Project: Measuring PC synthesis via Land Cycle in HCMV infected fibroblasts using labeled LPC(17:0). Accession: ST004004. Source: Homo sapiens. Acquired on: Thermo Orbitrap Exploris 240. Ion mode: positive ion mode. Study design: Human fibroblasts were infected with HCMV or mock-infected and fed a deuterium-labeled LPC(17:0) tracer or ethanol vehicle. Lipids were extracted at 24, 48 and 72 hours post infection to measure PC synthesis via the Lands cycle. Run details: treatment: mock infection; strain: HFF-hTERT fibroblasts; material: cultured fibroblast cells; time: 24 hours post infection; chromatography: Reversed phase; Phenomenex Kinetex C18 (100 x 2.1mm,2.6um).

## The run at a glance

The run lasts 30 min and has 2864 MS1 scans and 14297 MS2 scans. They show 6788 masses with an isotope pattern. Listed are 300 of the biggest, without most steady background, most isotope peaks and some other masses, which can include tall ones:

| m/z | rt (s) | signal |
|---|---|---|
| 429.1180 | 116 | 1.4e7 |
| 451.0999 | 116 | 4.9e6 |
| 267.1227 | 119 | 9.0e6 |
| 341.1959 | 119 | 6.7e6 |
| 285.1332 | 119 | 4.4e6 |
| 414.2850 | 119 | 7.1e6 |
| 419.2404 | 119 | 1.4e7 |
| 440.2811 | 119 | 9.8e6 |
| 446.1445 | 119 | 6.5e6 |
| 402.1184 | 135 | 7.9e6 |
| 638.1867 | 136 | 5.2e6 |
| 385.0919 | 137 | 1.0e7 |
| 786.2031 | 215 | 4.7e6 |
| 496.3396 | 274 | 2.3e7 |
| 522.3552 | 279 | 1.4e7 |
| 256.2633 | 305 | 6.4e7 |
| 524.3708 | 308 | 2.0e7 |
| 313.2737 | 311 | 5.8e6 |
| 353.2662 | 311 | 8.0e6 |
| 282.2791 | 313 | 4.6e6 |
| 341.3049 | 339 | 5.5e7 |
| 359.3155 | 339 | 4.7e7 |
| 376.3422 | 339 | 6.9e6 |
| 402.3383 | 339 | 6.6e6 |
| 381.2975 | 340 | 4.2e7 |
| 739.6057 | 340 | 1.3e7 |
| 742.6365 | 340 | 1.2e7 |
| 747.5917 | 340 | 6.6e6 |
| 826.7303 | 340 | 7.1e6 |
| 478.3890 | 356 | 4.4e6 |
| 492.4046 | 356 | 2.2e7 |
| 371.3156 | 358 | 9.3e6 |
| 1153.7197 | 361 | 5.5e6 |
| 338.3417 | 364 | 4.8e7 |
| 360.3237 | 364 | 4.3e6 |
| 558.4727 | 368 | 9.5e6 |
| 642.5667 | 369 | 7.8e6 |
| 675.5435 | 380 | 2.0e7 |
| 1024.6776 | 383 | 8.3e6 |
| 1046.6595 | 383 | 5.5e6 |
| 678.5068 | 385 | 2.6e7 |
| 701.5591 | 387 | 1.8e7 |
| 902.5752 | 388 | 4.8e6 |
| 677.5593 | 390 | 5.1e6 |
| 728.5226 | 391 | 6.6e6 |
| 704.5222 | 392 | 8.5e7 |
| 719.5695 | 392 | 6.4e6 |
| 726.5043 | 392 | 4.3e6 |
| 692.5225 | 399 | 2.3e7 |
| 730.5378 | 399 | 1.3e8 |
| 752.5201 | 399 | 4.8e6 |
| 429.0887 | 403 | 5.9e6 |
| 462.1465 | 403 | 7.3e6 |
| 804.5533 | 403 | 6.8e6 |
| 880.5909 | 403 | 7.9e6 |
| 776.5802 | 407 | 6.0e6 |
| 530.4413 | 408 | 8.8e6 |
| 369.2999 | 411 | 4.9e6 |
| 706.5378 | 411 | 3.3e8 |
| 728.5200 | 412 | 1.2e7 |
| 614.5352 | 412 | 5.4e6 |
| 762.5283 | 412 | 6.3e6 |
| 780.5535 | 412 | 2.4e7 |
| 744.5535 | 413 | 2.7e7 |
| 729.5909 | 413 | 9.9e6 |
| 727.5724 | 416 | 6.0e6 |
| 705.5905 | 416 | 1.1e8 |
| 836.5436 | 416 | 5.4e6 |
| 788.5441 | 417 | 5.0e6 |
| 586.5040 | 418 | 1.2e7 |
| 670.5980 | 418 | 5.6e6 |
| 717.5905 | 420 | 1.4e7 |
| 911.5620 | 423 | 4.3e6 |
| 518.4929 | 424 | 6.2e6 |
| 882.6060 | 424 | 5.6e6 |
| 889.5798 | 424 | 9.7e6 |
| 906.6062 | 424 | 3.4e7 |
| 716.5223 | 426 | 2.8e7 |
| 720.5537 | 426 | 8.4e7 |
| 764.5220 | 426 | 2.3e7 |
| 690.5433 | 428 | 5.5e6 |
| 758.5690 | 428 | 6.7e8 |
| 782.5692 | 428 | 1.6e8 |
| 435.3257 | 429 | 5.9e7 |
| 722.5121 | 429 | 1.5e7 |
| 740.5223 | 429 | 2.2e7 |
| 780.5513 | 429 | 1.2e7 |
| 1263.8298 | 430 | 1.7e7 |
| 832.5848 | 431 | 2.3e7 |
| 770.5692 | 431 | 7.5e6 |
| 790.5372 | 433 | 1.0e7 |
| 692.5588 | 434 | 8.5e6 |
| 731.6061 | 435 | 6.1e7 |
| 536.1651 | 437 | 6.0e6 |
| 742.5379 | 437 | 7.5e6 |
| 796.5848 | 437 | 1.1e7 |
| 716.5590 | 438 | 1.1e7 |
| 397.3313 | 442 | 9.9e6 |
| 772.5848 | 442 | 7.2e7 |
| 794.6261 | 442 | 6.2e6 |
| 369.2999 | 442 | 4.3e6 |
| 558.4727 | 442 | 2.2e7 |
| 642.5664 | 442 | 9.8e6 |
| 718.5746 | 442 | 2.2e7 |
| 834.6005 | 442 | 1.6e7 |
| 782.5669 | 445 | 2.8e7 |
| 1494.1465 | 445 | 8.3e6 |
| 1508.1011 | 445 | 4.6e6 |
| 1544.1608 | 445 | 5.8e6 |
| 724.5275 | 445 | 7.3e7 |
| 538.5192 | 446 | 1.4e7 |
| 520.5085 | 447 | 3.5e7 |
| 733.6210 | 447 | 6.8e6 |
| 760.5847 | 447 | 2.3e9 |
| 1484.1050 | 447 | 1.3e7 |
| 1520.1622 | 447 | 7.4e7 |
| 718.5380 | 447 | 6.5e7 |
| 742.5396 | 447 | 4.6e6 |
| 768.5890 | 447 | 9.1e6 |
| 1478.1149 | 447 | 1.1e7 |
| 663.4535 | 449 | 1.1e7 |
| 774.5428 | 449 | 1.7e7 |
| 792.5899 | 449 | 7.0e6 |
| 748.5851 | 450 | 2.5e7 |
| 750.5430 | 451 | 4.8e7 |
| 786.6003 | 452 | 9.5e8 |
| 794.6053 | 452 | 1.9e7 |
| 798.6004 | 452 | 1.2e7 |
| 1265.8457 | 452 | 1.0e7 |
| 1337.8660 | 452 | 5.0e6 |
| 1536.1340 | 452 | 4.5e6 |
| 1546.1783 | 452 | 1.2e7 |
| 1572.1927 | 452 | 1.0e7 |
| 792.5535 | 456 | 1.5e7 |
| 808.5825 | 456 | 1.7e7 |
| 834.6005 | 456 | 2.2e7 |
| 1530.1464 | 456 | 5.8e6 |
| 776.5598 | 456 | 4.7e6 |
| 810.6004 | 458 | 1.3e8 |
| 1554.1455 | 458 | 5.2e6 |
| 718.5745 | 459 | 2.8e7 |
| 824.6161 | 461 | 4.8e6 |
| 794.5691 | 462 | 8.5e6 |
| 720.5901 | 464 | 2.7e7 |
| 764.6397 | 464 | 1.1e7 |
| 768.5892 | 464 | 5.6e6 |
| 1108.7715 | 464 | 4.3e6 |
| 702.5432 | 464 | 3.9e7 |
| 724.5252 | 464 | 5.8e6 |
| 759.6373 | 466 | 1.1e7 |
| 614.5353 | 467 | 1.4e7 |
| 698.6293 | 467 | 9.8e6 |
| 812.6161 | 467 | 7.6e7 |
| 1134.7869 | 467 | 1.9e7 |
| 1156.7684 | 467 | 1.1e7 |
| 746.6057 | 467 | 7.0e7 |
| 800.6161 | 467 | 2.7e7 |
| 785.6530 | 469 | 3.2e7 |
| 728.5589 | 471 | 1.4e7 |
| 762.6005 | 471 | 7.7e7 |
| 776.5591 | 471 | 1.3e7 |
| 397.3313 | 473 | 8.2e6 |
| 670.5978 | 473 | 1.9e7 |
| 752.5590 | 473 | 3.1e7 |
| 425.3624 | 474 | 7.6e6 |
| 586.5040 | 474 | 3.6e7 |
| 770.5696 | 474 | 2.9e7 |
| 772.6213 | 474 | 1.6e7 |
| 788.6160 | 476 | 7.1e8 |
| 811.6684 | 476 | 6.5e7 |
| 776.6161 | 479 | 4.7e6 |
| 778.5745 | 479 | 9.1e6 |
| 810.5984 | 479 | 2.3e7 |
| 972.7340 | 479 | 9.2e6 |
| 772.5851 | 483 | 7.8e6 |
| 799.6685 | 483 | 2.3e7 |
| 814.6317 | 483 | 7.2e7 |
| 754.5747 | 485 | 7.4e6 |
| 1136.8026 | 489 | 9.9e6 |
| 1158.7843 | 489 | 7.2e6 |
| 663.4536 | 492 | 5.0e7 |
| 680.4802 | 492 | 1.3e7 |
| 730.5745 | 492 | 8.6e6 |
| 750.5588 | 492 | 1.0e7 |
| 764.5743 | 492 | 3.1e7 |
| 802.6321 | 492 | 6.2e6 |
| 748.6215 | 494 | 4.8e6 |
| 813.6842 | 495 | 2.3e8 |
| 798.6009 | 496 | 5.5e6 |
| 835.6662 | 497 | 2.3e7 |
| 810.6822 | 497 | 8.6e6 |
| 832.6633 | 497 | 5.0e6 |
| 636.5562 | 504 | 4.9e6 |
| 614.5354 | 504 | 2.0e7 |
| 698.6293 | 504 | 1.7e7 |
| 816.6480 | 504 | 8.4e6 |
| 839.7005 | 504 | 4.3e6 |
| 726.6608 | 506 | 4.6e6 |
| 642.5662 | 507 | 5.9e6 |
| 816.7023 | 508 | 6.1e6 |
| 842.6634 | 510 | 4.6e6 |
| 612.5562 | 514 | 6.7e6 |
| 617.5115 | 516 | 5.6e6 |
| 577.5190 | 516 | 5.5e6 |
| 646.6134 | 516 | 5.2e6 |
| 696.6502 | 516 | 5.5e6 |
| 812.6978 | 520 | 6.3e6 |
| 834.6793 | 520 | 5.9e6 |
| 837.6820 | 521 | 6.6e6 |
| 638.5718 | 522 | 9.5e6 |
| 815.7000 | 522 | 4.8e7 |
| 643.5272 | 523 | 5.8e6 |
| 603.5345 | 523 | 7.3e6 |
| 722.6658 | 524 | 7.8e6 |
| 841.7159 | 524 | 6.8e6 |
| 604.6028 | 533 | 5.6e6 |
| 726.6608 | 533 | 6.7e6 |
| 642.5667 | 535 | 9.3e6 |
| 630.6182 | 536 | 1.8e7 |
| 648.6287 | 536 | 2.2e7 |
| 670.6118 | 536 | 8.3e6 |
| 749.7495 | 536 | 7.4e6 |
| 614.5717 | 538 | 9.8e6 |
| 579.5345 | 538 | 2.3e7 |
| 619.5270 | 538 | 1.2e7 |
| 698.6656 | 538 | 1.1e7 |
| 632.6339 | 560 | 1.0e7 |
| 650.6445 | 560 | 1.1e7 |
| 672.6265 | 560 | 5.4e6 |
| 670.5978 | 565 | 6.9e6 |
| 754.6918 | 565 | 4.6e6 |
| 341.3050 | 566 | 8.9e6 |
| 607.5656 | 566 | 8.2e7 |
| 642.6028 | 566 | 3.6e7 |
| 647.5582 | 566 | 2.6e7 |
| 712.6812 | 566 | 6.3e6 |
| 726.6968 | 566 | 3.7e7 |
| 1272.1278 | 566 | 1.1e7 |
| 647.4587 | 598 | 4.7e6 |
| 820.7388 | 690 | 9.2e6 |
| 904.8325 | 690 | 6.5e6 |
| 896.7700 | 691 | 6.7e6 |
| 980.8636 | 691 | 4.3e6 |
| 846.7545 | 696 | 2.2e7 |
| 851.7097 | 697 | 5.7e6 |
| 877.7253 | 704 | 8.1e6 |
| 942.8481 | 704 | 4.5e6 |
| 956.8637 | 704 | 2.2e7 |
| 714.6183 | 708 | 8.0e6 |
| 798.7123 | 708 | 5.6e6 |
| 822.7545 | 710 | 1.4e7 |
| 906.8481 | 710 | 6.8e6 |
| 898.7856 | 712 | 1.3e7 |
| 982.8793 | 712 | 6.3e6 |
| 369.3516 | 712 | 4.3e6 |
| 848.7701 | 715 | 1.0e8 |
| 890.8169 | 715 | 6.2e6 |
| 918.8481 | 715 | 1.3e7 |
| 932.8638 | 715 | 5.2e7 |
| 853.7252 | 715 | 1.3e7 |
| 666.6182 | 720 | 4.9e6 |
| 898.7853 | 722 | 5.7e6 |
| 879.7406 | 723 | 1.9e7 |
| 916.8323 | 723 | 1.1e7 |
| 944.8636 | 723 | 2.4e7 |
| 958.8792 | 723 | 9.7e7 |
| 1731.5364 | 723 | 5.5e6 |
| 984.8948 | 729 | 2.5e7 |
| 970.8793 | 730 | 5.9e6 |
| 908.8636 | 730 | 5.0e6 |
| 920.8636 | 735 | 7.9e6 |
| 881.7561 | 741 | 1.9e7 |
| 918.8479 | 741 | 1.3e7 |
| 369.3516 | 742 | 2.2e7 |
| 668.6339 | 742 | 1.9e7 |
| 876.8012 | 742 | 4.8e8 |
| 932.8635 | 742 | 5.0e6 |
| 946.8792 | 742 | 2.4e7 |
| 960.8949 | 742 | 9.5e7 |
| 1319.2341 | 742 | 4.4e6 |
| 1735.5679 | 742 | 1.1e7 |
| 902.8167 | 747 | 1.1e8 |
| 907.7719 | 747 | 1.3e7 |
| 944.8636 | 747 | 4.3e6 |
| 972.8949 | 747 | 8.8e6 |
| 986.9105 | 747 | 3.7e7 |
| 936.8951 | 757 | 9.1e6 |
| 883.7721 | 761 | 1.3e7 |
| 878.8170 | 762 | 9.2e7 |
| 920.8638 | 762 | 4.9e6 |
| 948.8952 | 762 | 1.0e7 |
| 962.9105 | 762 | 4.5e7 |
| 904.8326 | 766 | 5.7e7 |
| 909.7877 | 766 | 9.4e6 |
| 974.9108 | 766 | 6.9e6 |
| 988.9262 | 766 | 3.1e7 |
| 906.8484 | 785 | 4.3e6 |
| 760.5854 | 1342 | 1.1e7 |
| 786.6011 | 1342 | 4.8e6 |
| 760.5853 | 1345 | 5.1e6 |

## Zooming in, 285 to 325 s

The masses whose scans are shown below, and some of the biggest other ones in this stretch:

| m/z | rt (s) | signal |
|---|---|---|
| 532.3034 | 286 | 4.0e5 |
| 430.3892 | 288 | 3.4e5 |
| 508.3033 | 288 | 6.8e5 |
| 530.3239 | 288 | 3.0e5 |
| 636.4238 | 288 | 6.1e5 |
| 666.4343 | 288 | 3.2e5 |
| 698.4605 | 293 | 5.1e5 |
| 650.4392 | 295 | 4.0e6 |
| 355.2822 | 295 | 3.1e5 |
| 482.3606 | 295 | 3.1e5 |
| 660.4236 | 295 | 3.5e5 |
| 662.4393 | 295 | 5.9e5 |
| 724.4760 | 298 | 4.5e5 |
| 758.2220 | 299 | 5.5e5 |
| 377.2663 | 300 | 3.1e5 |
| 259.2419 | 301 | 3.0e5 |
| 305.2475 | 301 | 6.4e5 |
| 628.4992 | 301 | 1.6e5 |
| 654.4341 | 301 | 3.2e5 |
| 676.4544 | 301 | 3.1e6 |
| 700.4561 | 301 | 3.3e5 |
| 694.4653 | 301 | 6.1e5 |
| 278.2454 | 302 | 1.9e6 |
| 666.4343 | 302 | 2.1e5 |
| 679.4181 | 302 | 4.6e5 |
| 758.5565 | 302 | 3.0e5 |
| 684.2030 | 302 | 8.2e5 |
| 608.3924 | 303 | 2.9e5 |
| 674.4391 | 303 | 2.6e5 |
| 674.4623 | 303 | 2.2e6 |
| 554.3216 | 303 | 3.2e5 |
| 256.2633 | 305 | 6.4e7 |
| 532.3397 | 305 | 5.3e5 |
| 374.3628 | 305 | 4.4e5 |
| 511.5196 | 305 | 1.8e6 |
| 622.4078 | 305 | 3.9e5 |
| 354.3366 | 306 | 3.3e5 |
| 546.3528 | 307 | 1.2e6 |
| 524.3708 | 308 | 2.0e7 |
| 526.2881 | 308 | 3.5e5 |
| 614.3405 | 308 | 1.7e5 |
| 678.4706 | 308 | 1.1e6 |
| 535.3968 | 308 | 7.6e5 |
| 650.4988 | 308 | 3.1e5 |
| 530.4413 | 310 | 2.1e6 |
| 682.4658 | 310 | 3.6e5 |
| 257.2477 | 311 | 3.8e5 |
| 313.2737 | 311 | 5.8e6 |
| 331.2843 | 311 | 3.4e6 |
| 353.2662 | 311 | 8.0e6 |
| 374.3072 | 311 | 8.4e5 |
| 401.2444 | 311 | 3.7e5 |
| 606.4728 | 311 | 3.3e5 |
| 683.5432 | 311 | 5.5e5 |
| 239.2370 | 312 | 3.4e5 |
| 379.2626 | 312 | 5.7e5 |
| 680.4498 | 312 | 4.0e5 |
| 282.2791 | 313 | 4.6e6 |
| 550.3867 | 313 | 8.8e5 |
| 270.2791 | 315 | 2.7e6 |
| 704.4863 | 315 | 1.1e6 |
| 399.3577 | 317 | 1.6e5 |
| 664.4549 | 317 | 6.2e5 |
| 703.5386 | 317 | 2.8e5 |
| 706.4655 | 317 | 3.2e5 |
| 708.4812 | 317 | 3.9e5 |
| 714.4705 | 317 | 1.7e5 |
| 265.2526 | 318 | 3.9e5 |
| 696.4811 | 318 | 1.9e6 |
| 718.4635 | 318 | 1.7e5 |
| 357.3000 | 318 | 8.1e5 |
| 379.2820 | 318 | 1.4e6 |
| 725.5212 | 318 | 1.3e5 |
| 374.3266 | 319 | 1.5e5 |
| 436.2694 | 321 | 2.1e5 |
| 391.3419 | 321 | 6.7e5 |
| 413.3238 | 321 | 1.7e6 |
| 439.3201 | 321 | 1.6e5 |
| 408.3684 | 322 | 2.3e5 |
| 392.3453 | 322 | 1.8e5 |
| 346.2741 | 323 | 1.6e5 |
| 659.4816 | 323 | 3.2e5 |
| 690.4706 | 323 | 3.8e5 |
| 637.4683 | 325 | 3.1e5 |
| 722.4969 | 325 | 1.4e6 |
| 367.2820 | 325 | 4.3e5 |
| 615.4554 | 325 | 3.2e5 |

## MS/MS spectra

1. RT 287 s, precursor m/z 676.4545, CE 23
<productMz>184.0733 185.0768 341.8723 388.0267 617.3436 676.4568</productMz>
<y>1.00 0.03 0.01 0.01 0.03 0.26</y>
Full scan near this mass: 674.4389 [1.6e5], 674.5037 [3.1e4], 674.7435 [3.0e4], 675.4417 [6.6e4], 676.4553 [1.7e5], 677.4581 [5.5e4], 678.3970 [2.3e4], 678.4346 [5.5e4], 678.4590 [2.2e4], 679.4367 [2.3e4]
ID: Tentatively the lipid PS O-29:2 (C35H66NO9P, [M+H]+).
Fragment ions: 676.4568 = C35H67NO9P+ (precursor); 184.0733 = C5H15NO4P+

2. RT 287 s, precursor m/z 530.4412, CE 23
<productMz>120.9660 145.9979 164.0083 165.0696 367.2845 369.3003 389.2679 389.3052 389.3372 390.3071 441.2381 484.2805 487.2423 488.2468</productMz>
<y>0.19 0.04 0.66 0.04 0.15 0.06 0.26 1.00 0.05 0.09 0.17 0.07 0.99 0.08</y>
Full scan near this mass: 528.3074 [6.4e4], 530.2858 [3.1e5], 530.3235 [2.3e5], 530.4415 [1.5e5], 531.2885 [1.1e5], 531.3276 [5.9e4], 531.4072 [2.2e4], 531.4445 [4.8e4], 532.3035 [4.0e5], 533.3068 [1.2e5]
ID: Ion formula probably C30H60NO6+. A better scan would help confirm this. Much of the strong signal is not assigned to this ion. The spectrum may be mixed.

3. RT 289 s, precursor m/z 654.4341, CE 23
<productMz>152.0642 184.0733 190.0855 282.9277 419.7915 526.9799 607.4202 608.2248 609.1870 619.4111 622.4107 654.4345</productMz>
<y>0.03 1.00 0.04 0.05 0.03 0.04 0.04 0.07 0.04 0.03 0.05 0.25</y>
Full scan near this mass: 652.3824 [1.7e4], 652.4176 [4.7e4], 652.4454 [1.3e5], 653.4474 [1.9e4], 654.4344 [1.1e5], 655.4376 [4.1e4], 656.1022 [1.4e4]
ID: Ion formula probably C32H65NO10P+. Another ion of the same compound would help confirm this.
Fragment ions: 654.4345 = C32H65NO10P+ (precursor); 190.0855 = C11H12NO2+; 184.0733 = C5H15NO4P+

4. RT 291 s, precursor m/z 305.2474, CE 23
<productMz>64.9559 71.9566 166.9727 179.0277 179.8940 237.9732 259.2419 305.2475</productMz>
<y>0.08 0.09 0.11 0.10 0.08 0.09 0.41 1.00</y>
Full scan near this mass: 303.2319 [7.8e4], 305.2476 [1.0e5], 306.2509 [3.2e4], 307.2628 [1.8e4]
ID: Ion formula probably C20H33O2+.

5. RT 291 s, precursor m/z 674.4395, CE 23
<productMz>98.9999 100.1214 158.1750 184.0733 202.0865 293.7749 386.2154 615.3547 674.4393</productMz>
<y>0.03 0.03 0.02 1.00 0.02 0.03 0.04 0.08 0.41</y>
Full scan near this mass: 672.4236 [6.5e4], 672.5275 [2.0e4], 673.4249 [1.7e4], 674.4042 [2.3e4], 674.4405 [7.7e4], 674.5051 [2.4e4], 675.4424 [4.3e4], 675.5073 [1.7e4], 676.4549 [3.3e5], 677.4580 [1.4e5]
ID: Tentatively the lipid PS O-29:3 (C35H64NO9P, [M+H]+).
Fragment ions: 674.4393 = C35H65NO9P+ (precursor); 184.0733 = C5H15NO4P+

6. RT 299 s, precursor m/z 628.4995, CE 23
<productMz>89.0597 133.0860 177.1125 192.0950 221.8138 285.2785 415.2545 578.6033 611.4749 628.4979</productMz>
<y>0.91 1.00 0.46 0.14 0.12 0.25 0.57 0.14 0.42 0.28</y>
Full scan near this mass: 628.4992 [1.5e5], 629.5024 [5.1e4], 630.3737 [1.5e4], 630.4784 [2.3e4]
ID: Likely formula C32H66O10 ([M+NH4]+, ion C32H70NO10+). Likely class: Organooxygen compounds.
Chance of each structure for C32H66O10 [M+NH4]+: CCCCCCCCCCCCCCOCCOCCOCCOCCOCCOCCOCCOCCOCCO (0.47); none of these (0.53)
Fragment ions: 628.4979 = C32H70NO10+ (precursor); 415.2545 = C18H39O10+; 285.2785 = C18H37O2+; 177.1125 = C8H17O4+; 133.0860 = C6H13O3+; 89.0597 = C4H9O2+

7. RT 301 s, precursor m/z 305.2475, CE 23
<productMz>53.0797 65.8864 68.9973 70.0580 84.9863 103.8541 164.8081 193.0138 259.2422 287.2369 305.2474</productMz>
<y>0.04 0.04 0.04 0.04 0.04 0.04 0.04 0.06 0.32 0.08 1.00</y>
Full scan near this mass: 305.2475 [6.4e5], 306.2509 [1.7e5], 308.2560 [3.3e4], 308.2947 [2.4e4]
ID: Ion formula C20H33O2+; adduct and structure open.
Chance of each structure for C20H32O2 [M+H]+: 8-Abietenic acid, CC(C)C1CCC2=C(CCC3C(C)(C(=O)O)CCCC23C)C1 (0.20); 8(14)-Abietenic acid, CC(C)C1C=C2CCC3C(C)(C(=O)O)CCCC3(C)C2CC1 (0.06); CCC1(C)CCC2(C)C(CCC3C4(C)CCCC32OC4=O)C1 (0.04); none of these (0.70)
Fragment ions: 305.2474 = C20H33O2+ (precursor); 287.2369 = C20H31O+ (loss of H2O); 259.2422 = C19H31+ (loss of CH2O2); 68.9973 = C3HO2+

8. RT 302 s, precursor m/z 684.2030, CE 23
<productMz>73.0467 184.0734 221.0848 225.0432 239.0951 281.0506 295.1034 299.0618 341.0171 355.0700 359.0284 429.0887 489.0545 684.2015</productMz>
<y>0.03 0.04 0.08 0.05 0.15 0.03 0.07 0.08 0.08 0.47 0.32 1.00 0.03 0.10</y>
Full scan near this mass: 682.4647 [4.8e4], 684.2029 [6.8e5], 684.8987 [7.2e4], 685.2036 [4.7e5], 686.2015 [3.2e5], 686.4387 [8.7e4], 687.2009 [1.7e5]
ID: Likely siloxane background ion.

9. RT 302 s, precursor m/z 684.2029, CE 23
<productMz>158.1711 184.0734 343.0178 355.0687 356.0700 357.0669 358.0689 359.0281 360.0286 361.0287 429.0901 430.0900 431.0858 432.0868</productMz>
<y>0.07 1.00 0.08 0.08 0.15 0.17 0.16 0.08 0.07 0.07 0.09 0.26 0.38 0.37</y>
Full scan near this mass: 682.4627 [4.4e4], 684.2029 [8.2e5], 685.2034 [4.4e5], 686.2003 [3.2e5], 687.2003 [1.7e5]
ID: Likely siloxane background ion. A better scan would help confirm this.

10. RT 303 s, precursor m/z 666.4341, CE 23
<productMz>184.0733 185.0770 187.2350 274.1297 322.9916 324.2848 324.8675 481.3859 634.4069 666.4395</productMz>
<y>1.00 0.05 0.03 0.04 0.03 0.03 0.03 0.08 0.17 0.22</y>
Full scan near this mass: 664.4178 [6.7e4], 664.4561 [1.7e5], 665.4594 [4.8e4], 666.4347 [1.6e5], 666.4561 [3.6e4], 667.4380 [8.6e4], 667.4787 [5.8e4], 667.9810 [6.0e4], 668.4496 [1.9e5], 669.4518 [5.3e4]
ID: Ion formula probably C33H65NO10P+. Likely class: Glycerophospholipids.
Fragment ions: 666.4395 = C33H65NO10P+ (precursor); 634.4069 = C32H61NO9P+ (loss of CH4O); 184.0733 = C5H15NO4P+

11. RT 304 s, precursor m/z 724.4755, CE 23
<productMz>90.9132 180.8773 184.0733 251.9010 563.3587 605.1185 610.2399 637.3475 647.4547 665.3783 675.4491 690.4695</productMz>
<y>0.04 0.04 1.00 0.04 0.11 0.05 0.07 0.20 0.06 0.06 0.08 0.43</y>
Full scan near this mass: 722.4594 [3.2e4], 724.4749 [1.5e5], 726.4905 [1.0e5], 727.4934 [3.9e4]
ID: Tentative formulas, best first: C41H67NNaO8+ 0.11. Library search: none.

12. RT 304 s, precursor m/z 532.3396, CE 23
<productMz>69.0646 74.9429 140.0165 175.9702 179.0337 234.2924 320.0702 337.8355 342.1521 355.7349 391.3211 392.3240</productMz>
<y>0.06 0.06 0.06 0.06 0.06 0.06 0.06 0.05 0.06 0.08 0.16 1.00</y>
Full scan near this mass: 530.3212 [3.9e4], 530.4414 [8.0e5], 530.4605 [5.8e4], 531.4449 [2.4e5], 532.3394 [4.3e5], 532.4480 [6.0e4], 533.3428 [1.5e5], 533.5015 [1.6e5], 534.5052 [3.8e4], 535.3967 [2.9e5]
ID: Ion formula probably C27H51NO7P+.

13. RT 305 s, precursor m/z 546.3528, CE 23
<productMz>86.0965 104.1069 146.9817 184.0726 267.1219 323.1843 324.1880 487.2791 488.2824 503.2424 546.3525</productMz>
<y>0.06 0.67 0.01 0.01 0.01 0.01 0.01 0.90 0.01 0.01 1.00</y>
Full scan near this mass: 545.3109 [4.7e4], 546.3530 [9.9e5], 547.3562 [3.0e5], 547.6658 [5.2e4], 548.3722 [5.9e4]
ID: Ion formula C26H54NNaO7P+; adduct and structure open. Likely class: Glycerophospholipids.
Fragment ions: 546.3525 = C26H54NNaO7P+ (precursor); 487.2791 = C23H45NaO7P+ (loss of C3H9N); 104.1069 = C5H14NO+; 86.0965 = C5H12N+

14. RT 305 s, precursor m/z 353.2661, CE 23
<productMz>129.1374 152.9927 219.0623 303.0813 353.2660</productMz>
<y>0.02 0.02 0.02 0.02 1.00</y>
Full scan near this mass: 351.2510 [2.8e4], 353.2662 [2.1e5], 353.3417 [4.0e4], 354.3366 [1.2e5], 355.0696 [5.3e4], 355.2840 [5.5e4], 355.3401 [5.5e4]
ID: Ion formula probably C19H38NaO4+. Another ion of the same compound would help confirm this.

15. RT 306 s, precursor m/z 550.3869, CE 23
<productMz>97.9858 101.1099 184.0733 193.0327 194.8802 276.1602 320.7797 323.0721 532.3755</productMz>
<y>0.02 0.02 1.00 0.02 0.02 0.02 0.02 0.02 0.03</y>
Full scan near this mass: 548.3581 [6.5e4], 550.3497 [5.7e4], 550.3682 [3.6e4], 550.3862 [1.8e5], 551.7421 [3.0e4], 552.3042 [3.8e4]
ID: Likely the lipid LPC 20:1 (C28H56NO7P, [M+H]+).
Fragment ions: 184.0733 = C5H15NO4P+

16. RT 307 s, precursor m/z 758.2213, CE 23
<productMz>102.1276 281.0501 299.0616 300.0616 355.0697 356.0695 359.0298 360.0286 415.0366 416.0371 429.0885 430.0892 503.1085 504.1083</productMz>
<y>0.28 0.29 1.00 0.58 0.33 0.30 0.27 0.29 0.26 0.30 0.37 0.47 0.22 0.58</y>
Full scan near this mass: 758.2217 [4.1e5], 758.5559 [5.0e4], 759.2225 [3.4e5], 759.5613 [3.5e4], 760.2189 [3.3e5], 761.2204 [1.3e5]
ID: No confident formula. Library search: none.

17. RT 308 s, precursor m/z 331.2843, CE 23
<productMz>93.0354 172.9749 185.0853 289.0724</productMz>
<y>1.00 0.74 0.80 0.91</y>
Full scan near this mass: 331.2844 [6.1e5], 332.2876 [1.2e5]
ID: Ion formula C19H39O4+; adduct and structure open. Another ion of the same compound would help confirm this. Much of the strong signal is not assigned to this ion.

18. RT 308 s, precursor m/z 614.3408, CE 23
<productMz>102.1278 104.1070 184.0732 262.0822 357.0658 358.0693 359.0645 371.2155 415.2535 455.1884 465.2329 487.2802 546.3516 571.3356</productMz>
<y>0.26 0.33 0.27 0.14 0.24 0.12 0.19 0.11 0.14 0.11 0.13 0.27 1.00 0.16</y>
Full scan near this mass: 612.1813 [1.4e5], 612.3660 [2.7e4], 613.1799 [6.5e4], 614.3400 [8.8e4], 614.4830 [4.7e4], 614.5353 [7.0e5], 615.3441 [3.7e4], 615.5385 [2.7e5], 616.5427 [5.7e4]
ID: No confident formula. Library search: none. The spectrum may be mixed.

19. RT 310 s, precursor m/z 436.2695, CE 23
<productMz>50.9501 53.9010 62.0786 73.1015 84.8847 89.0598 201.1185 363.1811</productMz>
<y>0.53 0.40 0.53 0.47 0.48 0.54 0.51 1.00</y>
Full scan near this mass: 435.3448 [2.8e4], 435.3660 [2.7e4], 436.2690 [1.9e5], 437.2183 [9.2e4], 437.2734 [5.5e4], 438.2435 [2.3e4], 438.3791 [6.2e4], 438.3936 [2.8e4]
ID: Ion formula probably C24H38NO6+. A better scan would help confirm this.

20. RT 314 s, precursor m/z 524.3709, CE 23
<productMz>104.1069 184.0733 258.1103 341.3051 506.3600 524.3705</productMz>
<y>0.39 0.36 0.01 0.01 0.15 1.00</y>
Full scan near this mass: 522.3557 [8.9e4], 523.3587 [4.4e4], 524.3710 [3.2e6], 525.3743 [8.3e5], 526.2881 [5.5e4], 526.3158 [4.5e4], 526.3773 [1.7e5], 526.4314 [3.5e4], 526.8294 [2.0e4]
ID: Lipid: LPC 18:0 (C26H54NO7P, [M+H]+).
Fragment ions: 524.3705 = C26H55NO7P+ (precursor); 506.3600 = C26H53NO6P+ (loss of H2O); 184.0733 = C5H15NO4P+; 104.1069 = C5H14NO+

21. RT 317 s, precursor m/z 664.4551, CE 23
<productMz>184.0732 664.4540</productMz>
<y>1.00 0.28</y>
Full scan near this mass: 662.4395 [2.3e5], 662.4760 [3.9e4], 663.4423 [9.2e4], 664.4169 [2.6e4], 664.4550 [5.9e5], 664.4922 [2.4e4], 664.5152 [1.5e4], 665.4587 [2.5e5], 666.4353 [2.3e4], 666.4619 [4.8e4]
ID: Likely formula C34H66NO9P ([M+H]+, ion C34H67NO9P+). Likely class: Glycerophospholipids. A better scan would help confirm this.
Fragment ions: 664.4540 = C34H67NO9P+ (precursor); 184.0732 = C5H15NO4P+

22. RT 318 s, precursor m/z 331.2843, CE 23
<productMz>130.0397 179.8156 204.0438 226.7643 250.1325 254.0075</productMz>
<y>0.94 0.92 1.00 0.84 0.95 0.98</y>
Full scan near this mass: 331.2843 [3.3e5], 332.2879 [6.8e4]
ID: Ion formula C19H39O4+; adduct and structure open. Another ion of the same compound would help confirm this. Much of the strong signal is not assigned to this ion.

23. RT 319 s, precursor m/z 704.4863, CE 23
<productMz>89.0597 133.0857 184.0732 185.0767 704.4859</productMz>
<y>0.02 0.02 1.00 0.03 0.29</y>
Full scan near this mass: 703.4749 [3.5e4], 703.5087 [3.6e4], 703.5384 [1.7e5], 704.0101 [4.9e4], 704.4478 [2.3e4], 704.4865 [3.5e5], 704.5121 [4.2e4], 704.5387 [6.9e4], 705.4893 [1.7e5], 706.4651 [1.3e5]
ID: Ion formula probably C37H71NO9P+. A better scan would help confirm this.
Fragment ions: 704.4859 = C37H71NO9P+ (precursor); 184.0732 = C5H15NO4P+

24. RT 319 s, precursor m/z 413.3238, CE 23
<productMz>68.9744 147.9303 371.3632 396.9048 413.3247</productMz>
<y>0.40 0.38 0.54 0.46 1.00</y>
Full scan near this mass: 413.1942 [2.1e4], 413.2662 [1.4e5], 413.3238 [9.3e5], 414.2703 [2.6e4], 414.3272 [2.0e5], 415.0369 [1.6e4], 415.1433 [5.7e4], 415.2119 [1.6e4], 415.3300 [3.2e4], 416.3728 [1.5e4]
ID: Ion formula C22H46NaO5+; adduct and structure open. Another ion of the same compound would help confirm this. Much of the strong signal is not assigned to this ion.

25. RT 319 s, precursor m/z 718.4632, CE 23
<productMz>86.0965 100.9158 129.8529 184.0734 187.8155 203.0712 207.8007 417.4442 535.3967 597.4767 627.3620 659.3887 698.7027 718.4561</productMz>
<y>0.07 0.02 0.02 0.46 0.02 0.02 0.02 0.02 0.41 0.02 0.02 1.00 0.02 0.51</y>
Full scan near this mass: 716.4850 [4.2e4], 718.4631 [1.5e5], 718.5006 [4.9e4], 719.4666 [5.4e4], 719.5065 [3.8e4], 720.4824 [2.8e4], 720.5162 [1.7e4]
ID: Mass differences fit C3H9N to 659.3887. No confident formula. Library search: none.

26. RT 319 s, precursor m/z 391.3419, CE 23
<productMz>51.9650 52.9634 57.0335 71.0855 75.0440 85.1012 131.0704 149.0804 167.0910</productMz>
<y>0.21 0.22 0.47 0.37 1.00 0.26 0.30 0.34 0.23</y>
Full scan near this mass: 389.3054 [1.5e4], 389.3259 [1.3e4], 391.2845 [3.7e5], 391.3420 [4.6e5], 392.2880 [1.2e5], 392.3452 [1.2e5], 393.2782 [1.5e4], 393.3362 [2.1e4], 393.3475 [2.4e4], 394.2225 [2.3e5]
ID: Comes out with scan 24, and together they fit one molecule, C22H46O5, as [M+Na]+ there and [M+H]+ here. Tentatively 3-(3-hexadecoxy-2-hydroxypropoxy)propane-1,2-diol, CCCCCCCCCCCCCCCCOCC(O)COCC(O)CO or a related isomer (C22H46O5, [M+H]+). Likely class: Glycerolipids.
Fragment ions: 167.0910 = C6H15O5+; 149.0804 = C6H13O4+; 131.0704 = C6H11O3+; 85.1012 = C6H13+; 75.0440 = C3H7O2+; 71.0855 = C5H11+; 57.0335 = C3H5O+

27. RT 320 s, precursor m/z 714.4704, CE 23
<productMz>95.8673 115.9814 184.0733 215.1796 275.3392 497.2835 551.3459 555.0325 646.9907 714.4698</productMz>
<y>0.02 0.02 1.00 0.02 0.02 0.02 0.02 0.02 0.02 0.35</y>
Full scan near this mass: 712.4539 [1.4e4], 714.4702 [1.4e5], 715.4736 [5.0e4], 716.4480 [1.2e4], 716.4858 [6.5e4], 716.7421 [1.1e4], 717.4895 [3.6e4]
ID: Likely the lipid PS 32:2 (C38H70NO10P, [M+H-H2O]+).
Fragment ions: 714.4698 = C38H69NO9P+ (precursor); 184.0733 = C5H15NO4P+

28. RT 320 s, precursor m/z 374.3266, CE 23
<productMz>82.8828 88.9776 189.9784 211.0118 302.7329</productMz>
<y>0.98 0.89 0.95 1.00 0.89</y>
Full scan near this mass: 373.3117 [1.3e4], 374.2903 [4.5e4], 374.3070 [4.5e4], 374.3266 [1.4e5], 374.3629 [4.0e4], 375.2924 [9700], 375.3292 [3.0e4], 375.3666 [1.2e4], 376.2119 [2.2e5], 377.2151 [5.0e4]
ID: Ion formula probably C21H44NO4+. Another ion of the same compound would help confirm this.

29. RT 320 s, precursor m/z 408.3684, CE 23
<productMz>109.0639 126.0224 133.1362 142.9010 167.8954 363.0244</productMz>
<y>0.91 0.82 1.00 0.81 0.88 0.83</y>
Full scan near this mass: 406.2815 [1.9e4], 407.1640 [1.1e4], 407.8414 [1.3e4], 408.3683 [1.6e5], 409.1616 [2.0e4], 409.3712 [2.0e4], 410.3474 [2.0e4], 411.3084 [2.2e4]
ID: Elutes with scan 24, and together they fit one molecule, C22H46O5, as [M+Na]+ there and [M+NH4]+ here. So this ion is probably C22H50NO5+.

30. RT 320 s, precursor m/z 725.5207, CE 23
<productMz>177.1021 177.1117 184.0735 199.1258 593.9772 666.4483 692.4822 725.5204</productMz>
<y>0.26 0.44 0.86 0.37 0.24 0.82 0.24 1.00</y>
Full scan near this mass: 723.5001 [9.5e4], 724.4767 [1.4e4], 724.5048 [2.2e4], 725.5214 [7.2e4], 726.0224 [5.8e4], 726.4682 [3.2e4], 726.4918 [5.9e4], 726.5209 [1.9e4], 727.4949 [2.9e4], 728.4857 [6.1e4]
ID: Ion formula probably C38H75N2NaO7P+. Another ion of the same compound would help confirm this.
Fragment ions: 725.5204 = C38H75N2NaO7P+ (precursor); 666.4483 = C35H66NNaO7P+ (loss of C3H9N); 177.1021 = C10H13N2O+

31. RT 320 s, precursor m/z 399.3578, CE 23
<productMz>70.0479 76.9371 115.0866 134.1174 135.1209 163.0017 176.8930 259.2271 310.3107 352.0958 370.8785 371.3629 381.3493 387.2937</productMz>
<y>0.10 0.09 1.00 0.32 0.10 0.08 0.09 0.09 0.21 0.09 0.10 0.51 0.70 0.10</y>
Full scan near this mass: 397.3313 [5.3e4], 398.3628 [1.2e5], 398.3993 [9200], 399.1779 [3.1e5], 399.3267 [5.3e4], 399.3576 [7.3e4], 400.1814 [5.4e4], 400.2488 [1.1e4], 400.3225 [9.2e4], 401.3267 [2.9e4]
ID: Ion formula probably C23H47N2O3+. The spectrum may be mixed.
Fragment ions: 371.3629 = C22H47N2O2+ (loss of CO); 310.3107 = C20H40NO+ (loss of C3H7NO2); 259.2271 = C15H31O3+; 134.1174 = C6H16NO2+; 115.0866 = C5H11N2O+

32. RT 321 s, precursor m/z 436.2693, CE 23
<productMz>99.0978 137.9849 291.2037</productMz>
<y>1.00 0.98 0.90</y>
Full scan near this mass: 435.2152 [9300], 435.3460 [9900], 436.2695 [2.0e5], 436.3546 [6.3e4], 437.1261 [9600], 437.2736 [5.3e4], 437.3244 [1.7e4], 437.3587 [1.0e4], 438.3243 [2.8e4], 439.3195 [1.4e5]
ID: Ion formula probably C24H38NO6+.

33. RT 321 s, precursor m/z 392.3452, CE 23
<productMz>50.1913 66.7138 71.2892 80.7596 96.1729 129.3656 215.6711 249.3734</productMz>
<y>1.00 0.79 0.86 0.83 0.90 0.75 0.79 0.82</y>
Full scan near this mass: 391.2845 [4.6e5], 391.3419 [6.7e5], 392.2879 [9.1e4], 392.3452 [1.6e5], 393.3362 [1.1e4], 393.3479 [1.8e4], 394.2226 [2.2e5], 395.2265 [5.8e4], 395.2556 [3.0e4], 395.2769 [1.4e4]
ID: Ion formula C22H47O5+; adduct and structure open. The selected precursor is its M+1 isotope peak.

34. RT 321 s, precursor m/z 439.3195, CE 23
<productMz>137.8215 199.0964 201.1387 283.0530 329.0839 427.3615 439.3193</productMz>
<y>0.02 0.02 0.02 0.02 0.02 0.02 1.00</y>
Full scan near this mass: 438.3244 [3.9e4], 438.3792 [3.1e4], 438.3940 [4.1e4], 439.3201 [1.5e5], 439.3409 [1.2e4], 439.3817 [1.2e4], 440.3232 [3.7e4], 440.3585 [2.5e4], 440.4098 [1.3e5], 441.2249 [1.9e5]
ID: Ion formula probably C29H43O3+. A better scan would help confirm this.

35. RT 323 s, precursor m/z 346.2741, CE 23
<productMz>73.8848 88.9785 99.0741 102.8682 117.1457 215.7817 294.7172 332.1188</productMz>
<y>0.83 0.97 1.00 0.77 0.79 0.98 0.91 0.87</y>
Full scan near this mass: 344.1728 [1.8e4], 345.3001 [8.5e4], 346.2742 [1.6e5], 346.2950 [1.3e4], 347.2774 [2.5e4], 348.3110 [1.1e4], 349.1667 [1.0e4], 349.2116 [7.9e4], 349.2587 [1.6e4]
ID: Ion formula C22H36NO2+; adduct and structure open. Another ion of the same compound would help confirm this. Much of the strong signal is not assigned to this ion.

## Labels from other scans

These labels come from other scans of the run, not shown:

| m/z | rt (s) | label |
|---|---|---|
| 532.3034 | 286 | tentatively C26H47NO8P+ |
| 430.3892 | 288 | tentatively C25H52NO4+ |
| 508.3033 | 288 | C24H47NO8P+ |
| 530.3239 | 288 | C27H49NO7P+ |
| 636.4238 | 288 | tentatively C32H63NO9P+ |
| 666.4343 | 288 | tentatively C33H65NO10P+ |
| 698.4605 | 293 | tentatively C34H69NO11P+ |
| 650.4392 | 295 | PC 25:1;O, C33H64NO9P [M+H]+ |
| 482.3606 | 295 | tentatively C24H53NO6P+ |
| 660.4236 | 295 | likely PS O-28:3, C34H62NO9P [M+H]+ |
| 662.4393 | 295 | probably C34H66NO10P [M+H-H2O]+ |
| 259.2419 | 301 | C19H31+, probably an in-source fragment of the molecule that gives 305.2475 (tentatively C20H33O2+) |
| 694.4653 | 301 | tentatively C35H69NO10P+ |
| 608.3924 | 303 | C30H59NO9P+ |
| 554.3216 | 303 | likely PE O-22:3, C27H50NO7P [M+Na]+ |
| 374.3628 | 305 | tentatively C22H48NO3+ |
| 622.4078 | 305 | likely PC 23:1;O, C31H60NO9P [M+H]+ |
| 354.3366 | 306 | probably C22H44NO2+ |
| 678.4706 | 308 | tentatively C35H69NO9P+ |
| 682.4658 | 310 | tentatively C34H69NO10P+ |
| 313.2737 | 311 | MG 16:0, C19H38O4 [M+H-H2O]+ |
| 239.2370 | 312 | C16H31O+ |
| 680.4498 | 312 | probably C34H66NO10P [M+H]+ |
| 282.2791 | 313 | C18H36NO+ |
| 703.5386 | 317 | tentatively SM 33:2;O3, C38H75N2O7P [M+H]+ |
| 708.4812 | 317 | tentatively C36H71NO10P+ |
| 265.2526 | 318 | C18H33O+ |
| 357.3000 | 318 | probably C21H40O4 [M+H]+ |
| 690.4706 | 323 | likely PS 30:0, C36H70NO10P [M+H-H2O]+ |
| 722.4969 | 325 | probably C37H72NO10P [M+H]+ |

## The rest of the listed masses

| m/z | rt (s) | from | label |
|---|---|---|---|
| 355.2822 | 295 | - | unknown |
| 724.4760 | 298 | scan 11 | unknown |
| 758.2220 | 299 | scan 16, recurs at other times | unknown (perhaps background, or a peak's tail) |
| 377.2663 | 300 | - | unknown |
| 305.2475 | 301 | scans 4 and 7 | tentatively C20H33O2+ |
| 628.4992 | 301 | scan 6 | probably C32H66O10 [M+NH4]+ |
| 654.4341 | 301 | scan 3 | tentatively C32H65NO10P+ |
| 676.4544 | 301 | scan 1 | tentatively PS O-29:2, C35H66NO9P [M+H]+ |
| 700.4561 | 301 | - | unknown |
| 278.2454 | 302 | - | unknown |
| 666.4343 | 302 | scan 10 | tentatively C33H65NO10P+ |
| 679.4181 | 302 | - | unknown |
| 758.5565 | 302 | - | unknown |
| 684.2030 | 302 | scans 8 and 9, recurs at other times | probably a siloxane background ion (perhaps background, or a peak's tail) |
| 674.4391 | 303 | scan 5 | tentatively PS O-29:3, C35H64NO9P [M+H]+ |
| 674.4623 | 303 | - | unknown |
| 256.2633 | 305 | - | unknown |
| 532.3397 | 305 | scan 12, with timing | probably [M+H]+ of the molecule that gives 554.3216 (likely PE O-22:3) |
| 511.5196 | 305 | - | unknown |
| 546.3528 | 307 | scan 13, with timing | probably [M+Na]+ of the molecule that gives 524.3708 (LPC 18:0) |
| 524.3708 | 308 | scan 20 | LPC 18:0, C26H54NO7P [M+H]+ |
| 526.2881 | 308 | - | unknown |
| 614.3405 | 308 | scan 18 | unknown |
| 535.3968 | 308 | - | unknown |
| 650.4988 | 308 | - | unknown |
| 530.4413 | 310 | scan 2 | tentatively C30H60NO6+ (the spectrum may be mixed) |
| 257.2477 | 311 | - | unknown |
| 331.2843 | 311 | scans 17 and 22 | probably C19H39O4+ (the spectrum may be mixed) |
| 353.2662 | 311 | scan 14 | tentatively C19H38NaO4+ |
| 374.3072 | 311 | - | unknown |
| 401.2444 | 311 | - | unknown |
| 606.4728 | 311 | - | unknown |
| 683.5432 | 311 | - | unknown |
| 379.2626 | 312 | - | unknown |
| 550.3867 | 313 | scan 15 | likely LPC 20:1, C28H56NO7P [M+H]+ |
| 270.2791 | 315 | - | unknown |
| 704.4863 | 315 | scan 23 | tentatively C37H71NO9P+ |
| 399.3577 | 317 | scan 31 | tentatively C23H47N2O3+ (the spectrum may be mixed) |
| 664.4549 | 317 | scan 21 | probably C34H66NO9P [M+H]+ |
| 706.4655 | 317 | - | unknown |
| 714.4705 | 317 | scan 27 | likely PS 32:2, C38H70NO10P [M+H-H2O]+ |
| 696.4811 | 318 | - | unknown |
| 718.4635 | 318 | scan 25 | unknown |
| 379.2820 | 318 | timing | probably [M+Na]+ of the molecule that gives 357.3000 (C21H40O4) |
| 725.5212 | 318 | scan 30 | tentatively C38H75N2NaO7P+ |
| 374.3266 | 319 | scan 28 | tentatively C21H44NO4+ |
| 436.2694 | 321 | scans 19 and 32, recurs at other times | tentatively C24H38NO6+ (perhaps background, or a peak's tail) |
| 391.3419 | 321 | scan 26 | tentatively 3-(3-hexadecoxy-2-hydroxypropoxy)propane-1,2-diol or an isomer, C22H46O5 [M+H]+, usually a lab contaminant |
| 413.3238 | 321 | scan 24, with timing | probably [M+Na]+ of the molecule that gives 391.3419 (C22H46O5), usually a lab contaminant |
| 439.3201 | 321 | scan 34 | tentatively C29H43O3+ |
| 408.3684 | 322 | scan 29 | probably C22H50NO5+ (the spectrum may be mixed) |
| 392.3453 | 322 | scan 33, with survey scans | probably an isotope peak of 391.3419 |
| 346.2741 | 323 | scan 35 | probably C22H36NO2+ (the spectrum may be mixed) |
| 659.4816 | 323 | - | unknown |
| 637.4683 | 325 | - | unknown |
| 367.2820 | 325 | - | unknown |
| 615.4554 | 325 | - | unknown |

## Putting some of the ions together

- At 303 s, 2 masses probably come from one molecule, likely PE O-22:3 (C27H50NO7P): 554.3216 [M+Na]+ and 532.3397 [M+H]+.
- At 308 s, 2 masses probably come from one molecule, LPC 18:0 (C26H54NO7P): 524.3708 [M+H]+ and 546.3528 [M+Na]+.
- At 318 s, 2 masses probably come from one molecule, C21H40O4: 357.3000 [M+H]+ and 379.2820 [M+Na]+.
- At 321 s, 2 masses probably come from one molecule, tentatively 3-(3-hexadecoxy-2-hydroxypropoxy)propane-1,2-diol or an isomer (C22H46O5), usually a lab contaminant: 391.3419 [M+H]+ and 413.3238 [M+Na]+.